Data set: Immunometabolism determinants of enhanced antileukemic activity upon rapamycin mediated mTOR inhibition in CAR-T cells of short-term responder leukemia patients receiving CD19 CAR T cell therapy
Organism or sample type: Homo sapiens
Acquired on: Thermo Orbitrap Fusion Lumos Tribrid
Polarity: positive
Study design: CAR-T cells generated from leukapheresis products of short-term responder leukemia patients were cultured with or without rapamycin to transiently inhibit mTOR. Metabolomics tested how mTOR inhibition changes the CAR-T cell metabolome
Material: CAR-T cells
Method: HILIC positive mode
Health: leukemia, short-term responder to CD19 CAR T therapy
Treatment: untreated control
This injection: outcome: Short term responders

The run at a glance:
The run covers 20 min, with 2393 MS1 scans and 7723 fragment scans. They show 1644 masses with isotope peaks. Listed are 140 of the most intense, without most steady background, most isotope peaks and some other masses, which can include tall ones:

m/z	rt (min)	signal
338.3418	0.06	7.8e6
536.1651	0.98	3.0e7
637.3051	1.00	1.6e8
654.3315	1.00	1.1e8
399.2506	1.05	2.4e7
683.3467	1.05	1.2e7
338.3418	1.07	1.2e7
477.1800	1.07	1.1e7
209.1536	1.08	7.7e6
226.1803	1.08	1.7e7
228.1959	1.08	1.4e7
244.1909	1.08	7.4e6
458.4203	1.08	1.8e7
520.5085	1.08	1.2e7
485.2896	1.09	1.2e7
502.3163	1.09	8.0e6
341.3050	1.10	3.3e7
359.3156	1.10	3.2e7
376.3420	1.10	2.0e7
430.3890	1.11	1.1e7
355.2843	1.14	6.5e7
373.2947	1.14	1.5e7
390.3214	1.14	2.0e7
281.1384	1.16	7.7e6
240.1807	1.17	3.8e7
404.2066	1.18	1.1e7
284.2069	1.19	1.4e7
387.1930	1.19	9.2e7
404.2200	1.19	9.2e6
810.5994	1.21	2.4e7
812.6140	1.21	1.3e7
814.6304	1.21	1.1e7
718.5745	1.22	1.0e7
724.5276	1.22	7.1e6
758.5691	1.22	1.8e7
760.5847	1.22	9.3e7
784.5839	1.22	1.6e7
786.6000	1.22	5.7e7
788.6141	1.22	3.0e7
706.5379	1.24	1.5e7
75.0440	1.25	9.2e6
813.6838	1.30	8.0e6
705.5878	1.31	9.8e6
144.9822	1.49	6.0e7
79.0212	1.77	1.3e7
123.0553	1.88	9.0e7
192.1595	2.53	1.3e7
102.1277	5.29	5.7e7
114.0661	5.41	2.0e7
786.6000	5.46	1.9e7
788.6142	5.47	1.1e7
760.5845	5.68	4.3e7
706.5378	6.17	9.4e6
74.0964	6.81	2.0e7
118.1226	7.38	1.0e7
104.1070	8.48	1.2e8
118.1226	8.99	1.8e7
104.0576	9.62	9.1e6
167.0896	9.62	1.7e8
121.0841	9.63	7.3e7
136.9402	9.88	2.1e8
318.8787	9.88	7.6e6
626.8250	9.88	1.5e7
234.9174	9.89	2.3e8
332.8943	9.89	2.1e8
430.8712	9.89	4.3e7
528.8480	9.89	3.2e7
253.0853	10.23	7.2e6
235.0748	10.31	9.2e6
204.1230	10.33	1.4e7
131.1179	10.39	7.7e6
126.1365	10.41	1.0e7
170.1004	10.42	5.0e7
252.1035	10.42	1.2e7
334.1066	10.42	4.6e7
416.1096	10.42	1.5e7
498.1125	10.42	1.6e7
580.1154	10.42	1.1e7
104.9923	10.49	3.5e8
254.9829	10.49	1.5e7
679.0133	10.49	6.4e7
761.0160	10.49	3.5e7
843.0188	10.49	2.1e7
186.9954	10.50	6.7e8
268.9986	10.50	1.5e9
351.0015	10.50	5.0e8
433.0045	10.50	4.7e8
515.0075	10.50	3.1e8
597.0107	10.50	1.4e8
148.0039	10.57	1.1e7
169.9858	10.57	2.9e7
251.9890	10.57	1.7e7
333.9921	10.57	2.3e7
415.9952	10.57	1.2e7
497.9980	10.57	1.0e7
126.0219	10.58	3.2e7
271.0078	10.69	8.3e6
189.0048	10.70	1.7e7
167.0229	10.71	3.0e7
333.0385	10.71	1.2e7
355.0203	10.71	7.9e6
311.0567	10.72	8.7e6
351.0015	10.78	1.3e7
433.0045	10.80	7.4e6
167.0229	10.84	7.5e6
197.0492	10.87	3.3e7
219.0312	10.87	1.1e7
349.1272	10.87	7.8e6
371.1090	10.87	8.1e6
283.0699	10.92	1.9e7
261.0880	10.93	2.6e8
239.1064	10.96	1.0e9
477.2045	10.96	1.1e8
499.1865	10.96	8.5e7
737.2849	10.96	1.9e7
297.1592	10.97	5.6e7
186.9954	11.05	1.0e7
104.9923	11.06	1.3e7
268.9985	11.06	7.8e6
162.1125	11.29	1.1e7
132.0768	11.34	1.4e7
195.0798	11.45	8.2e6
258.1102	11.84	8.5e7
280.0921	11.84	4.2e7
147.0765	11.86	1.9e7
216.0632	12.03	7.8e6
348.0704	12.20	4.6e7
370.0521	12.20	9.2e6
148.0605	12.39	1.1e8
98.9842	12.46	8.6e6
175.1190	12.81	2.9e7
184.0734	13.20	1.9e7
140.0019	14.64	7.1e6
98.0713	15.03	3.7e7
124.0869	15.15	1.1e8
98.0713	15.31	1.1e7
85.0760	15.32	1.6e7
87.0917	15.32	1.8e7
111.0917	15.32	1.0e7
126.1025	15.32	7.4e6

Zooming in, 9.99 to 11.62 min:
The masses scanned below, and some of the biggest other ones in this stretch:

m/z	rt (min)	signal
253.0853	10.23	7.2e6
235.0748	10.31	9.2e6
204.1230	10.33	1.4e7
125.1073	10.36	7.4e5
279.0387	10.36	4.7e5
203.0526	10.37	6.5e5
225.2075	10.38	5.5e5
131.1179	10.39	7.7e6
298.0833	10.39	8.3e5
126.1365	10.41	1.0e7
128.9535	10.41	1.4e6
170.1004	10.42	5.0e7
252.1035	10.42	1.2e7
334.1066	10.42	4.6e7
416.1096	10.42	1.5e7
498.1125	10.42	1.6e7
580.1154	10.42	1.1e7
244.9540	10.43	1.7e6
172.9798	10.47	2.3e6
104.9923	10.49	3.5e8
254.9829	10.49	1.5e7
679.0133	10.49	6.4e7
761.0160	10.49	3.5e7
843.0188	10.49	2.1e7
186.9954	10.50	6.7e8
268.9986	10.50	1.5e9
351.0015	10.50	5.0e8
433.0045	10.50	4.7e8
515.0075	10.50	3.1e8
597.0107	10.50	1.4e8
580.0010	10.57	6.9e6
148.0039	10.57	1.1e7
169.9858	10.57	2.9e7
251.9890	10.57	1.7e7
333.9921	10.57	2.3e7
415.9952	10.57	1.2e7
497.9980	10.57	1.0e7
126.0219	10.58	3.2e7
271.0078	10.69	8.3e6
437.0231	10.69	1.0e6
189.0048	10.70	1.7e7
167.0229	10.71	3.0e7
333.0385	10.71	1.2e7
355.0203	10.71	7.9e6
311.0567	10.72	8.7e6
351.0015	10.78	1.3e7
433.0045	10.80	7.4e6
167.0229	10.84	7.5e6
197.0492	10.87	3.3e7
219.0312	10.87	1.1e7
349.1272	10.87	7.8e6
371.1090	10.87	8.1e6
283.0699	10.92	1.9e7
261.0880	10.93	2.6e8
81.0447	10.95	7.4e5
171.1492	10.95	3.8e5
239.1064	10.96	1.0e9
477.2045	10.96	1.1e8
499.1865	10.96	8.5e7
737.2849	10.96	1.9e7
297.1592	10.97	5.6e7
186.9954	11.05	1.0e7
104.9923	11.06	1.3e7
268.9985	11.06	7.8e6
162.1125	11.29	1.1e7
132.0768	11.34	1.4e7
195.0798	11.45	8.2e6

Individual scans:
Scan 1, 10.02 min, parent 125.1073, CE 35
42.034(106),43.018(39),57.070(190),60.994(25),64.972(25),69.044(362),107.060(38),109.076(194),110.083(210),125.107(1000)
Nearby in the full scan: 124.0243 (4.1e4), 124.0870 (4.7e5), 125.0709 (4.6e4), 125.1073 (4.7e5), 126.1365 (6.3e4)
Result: The ion is C7H13N2+. (p = 1.00). Likely class: Azoles.
Annotated peaks:
- 42.034 = C2H4N+ loss of C5H9N
- 57.070 = C4H9+ loss of C3H4N2
- 69.044 = C3H5N2+ loss of C4H8
- 109.076 = C6H9N2+ loss of CH4
- 125.107 = C7H13N2+ precursor

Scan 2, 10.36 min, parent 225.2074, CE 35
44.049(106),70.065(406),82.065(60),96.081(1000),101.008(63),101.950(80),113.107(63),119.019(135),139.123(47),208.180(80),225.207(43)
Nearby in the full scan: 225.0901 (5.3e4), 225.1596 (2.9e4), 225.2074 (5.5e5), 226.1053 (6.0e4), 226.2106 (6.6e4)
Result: Ion C12H25N4+, likely [M+H]+ of C12H24N4; structure open. (p = 0.89).
Structure candidates for C12H24N4 [M+H]+, most likely first:
- CC1CC2NC(C)NC3NC(C)CC(N1)C23 (18%)
- 5,12-dimethyl-1,4,8,11-tetrazacyclotetradeca-4,11-diene, CC1=NCCNCCC(C)=NCCNCC1 (8%)
- CC1CC2NC(C)CC3NC(C)CC(N1)N32 (7%)
- other (67%)
Annotated peaks:
- 44.049 = C2H6N+
- 70.065 = C4H8N+
- 82.065 = C5H8N+
- 96.081 = C6H10N+
- 113.107 = C6H13N2+
- 139.123 = C8H15N2+ loss of C4H10N2
- 208.180 = C12H22N3+ loss of NH3
- 225.207 = C12H25N4+ precursor

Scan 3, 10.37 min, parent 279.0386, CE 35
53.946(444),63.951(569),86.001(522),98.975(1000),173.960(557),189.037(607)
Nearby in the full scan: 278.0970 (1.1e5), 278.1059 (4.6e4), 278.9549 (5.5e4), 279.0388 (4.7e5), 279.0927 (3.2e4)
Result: Likely inorganic or metal-containing ion. (p = 0.65)

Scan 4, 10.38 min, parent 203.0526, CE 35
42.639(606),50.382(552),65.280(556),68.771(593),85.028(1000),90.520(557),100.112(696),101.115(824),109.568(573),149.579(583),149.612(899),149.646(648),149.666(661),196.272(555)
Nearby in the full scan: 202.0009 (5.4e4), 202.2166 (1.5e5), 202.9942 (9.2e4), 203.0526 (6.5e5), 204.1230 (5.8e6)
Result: Best ion formula, uncertain: C6H12NaO6+. Much of the strong signal is not assigned to this ion.

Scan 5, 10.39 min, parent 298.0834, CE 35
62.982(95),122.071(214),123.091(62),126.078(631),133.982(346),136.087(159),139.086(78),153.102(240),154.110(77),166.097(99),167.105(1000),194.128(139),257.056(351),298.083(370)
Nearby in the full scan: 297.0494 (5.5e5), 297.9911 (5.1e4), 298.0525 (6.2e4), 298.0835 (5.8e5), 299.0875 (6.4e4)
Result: Fragments with one fitting formula: 166.097 C8H12N3O+, 153.102 C8H13N2O+, 139.086 C7H11N2O+, 136.087 C7H10N3+, 123.091 C7H11N2+, 122.071 C6H8N3+. Formula: undetermined. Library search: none.

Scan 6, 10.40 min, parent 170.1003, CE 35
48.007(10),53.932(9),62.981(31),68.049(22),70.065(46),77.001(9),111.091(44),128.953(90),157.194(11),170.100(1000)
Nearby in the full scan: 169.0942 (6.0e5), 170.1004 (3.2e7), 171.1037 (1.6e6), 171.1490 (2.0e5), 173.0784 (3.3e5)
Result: Fragments with one fitting formula: 70.065 C4H8N+, 68.049 C4H6N+. Possible markers: 70.065 (proline immonium). Formula: undetermined. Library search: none.

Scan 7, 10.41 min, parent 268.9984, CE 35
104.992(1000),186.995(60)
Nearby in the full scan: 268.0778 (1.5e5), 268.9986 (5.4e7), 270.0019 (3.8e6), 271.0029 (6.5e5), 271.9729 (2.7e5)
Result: Probably not a sample metabolite as such: salt cluster ion, C6H9O6Na4+. (p = 0.97)

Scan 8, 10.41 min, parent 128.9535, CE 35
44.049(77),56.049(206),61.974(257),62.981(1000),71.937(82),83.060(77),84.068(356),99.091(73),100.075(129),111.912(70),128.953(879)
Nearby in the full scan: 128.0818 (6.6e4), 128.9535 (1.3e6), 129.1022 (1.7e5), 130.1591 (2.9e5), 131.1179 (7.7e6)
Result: Formula: undetermined. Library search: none.

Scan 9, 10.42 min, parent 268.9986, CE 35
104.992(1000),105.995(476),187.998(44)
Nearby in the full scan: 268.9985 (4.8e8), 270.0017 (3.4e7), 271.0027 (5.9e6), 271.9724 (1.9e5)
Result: Probably not a sample metabolite as such: salt cluster ion, C6H9O6Na4+. (p = 0.97)

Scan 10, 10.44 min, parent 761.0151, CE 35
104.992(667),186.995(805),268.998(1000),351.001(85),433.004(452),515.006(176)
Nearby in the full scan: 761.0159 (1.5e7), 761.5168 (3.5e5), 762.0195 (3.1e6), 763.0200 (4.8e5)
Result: Probably not a sample metabolite as such: salt cluster ion, C18H27O18Na10+. (p = 0.63)

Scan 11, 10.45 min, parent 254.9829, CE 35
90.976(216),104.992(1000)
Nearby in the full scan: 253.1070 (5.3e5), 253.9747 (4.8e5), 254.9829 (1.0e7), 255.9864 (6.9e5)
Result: Probably not a sample metabolite as such: salt cluster ion, C5H7O6Na4+. (p = 0.97)

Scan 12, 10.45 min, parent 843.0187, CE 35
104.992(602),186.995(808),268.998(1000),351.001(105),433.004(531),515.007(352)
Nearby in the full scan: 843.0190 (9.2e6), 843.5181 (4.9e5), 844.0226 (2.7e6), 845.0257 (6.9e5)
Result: Probably not a sample metabolite as such: salt cluster ion, C20H30O20Na11+. (p = 0.67)

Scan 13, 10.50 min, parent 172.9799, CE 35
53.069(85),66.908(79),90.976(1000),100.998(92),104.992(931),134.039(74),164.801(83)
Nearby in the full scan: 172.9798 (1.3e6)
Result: Probably not a sample metabolite as such: salt cluster ion, C3H4O4Na3+. (p = 0.97)

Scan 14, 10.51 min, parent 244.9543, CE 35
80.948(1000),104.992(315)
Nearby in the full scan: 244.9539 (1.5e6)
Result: Likely inorganic or metal-containing ion. (p = 0.65)

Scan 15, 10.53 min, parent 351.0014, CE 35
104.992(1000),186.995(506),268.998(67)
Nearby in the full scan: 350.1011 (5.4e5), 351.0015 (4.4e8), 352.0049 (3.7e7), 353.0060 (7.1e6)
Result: Probably not a sample metabolite as such: salt cluster ion, C8H12O8Na5+. (p = 0.97)

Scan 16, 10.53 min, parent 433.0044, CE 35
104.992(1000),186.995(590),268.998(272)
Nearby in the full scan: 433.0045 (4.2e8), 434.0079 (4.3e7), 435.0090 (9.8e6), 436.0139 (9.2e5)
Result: Probably not a sample metabolite as such: salt cluster ion, C10H15O10Na6+. (p = 0.87)

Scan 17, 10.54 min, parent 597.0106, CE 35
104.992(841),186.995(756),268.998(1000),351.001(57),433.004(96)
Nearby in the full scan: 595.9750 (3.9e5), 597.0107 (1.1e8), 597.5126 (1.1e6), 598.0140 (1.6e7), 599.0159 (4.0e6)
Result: Probably not a sample metabolite as such: salt cluster ion, C14H21O14Na8+. (p = 0.94)

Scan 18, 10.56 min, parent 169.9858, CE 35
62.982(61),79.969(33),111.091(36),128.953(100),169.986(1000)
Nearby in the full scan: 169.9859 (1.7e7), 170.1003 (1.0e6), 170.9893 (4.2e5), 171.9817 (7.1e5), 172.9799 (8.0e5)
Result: Likely inorganic or metal-containing ion. (p = 0.80)

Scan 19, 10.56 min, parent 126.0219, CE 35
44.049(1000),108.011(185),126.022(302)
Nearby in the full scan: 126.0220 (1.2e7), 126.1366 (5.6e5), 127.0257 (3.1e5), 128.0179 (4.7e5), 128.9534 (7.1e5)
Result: [M+H]+ of C2H7NO3S, probably Taurine, NCCS(=O)(=O)O. (p = 0.82). Likely class: Organic sulfonic acids and derivatives.
Structure candidates for C2H7NO3S [M+H]+, most likely first:
- Taurine, NCCS(=O)(=O)O (82%)
- other (18%)
Annotated peaks:
- 44.049 = C2H6N+ loss of H2O3S
- 108.011 = C2H6NO2S+ loss of H2O
- 126.022 = C2H8NO3S+ precursor

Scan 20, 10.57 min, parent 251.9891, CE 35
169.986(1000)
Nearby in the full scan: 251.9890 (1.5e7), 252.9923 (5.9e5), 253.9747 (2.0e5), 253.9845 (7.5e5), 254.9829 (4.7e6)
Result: Likely inorganic or metal-containing ion. This scan alone may not settle the call. (p = 0.78)

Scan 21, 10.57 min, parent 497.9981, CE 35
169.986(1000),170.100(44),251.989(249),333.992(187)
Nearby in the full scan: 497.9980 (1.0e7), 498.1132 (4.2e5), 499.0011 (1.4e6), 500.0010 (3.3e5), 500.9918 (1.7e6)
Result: Formula candidates: C10H18N3O14P2S+ 0.12. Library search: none.

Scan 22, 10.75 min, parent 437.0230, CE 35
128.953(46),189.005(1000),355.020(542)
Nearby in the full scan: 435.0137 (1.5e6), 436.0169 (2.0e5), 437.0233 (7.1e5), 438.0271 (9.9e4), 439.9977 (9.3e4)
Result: Formula candidates: C10H16N4NaO10P2+ 0.30. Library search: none.

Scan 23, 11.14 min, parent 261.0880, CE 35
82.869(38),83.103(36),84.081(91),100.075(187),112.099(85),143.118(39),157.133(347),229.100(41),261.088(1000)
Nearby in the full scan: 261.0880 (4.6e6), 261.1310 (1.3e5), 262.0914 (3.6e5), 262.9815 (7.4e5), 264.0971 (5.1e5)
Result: [M+Na]+ of C8H18N2O4S: 4-(2-Hydroxyethyl)-1-piperazineethanesulfonic acid, O=S(=O)(O)CCN1CCN(CCO)CC1. (p = 0.95). Likely class: Diazinanes.
Structure candidates for C8H18N2O4S [M+Na]+, most likely first:
- 4-(2-Hydroxyethyl)-1-piperazineethanesulfonic acid, O=S(=O)(O)CCN1CCN(CCO)CC1 (95%)
- other (5%)
Annotated peaks:
- 84.081 = C5H10N+
- 100.075 = C5H10NO+
- 143.118 = C7H15N2O+
- 157.133 = C8H17N2O+
- 261.088 = C8H18N2NaO4S+ precursor

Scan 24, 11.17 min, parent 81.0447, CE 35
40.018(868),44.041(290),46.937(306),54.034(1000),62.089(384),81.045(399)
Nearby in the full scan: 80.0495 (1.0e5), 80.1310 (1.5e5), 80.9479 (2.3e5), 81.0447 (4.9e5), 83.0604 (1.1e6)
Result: The ion is C4H5N2+. (p = 1.00).
Annotated peaks:
- 40.018 = C2H2N+ loss of C2H3N
- 54.034 = C3H4N+ loss of HCN
- 81.045 = C4H5N2+ precursor

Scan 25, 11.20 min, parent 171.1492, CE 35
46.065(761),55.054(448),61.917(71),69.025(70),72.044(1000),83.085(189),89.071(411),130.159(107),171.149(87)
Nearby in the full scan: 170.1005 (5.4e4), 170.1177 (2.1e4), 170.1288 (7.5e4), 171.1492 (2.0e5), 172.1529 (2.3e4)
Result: 3-Cyclohexyl-1,1-dimethylurea, CN(C)C(=O)NC1CCCCC1 or a close isomer (C9H18N2O, [M+H]+). (p = 0.96). Likely class: Organic carbonic acids and derivatives.
Structure candidates for C9H18N2O [M+H]+, most likely first:
- 3-Cyclohexyl-1,1-dimethylurea, CN(C)C(=O)NC1CCCCC1 (46%)
- other (54%)
Annotated peaks:
- 46.065 = C2H8N+
- 55.054 = C4H7+
- 72.044 = C3H6NO+ loss of C6H13N
- 83.085 = C6H11+ loss of C3H8N2O
- 89.071 = C3H9N2O+ loss of C6H10
- 171.149 = C9H19N2O+ precursor

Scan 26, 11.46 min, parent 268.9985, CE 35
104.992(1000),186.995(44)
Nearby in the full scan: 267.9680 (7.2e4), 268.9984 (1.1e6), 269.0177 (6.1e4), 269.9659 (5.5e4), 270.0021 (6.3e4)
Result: Probably not a sample metabolite as such: salt cluster ion, C6H9O6Na4+. This scan alone may not settle the call. (p = 0.95)

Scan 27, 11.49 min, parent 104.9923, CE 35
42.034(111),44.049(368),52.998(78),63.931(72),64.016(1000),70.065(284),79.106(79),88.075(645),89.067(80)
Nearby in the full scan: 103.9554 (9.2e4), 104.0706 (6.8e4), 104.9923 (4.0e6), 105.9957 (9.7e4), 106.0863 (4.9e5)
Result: Formula: undetermined. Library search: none.

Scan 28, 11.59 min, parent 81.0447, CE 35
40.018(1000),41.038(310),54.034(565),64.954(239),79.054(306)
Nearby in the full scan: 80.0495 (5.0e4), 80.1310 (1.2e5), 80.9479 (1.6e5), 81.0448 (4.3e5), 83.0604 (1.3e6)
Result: The ion is C4H5N2+. (p = 1.00).
Annotated peaks:
- 40.018 = C2H2N+ loss of C2H3N
- 41.038 = C3H5+ loss of CN2
- 54.034 = C3H4N+ loss of HCN

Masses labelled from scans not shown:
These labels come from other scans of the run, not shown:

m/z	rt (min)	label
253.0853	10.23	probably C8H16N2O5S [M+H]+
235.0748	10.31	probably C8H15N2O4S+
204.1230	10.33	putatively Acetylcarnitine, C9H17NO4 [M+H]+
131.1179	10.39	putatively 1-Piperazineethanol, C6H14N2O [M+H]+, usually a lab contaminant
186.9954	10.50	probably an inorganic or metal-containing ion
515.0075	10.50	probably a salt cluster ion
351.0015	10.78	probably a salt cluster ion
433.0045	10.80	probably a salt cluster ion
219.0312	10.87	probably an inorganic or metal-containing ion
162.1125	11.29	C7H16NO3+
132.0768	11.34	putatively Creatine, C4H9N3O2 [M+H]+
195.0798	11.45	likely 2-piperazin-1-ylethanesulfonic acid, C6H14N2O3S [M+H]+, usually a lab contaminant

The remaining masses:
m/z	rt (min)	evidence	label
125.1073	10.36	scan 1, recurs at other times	C7H13N2+ (perhaps background, or a peak's tail)
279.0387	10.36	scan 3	probably an inorganic or metal-containing ion
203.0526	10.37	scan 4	tentatively C6H12NaO6+ (the spectrum may be mixed)
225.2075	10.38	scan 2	probably C12H24N4 [M+H]+
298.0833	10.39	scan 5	unlabelled
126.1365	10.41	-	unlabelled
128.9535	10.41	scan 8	unlabelled
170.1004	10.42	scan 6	unlabelled
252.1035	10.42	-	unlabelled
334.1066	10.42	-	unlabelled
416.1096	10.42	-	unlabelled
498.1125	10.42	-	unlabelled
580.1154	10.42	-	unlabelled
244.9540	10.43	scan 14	probably an inorganic or metal-containing ion
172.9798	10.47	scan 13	probably a salt cluster ion
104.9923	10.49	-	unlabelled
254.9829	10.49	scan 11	probably a salt cluster ion
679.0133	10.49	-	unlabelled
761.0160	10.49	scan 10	probably a salt cluster ion
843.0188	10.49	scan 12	probably a salt cluster ion
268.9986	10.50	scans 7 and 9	probably a salt cluster ion
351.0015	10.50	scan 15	probably a salt cluster ion
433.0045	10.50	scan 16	probably a salt cluster ion
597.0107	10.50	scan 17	probably a salt cluster ion
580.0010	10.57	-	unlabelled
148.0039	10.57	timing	probably [M+Na]+ of the molecule that gives 126.0219 (likely Taurine)
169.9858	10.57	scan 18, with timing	probably [M+2Na-H]+ of the molecule that gives 126.0219 (likely Taurine)
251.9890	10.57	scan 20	probably an inorganic or metal-containing ion
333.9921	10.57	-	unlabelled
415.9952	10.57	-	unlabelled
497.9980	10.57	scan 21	unlabelled
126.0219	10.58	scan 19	likely Taurine, C2H7NO3S [M+H]+
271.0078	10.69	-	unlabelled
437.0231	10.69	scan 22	unlabelled
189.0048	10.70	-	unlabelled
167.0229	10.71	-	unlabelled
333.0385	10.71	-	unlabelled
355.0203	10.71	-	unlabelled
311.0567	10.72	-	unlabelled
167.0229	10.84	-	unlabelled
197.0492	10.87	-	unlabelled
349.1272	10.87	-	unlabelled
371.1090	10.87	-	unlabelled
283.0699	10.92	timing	probably [M+2Na-H]+ of the molecule that gives 261.0880 (C8H18N2O4S), usually a lab contaminant
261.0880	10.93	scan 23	4-(2-Hydroxyethyl)-1-piperazineethanesulfonic acid, C8H18N2O4S [M+Na]+, usually a lab contaminant
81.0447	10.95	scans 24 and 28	C4H5N2+
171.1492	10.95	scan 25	3-Cyclohexyl-1,1-dimethylurea or an isomer, C9H18N2O [M+H]+
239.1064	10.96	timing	probably [M+H]+ of the molecule that gives 261.0880 (C8H18N2O4S), usually a lab contaminant
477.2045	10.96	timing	probably [2M+H]+ of the molecule that gives 261.0880 (C8H18N2O4S), usually a lab contaminant
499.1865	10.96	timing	probably [2M+Na]+ of the molecule that gives 261.0880 (C8H18N2O4S), usually a lab contaminant
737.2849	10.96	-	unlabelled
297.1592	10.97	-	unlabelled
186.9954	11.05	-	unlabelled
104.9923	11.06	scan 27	unlabelled
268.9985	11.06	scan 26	probably a salt cluster ion

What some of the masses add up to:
- At 10.58 min, 3 masses probably come from one molecule, likely Taurine (C2H7NO3S): 126.0219 [M+H]+, 148.0039 [M+Na]+ and 169.9858 [M+2Na-H]+.
- At 10.93 min, 5 masses probably come from one molecule, 4-(2-Hydroxyethyl)-1-piperazineethanesulfonic acid (C8H18N2O4S), usually a lab contaminant: 261.0880 [M+Na]+, 239.1064 [M+H]+, 283.0699 [M+2Na-H]+, 477.2045 [2M+H]+ and 499.1865 [2M+Na]+.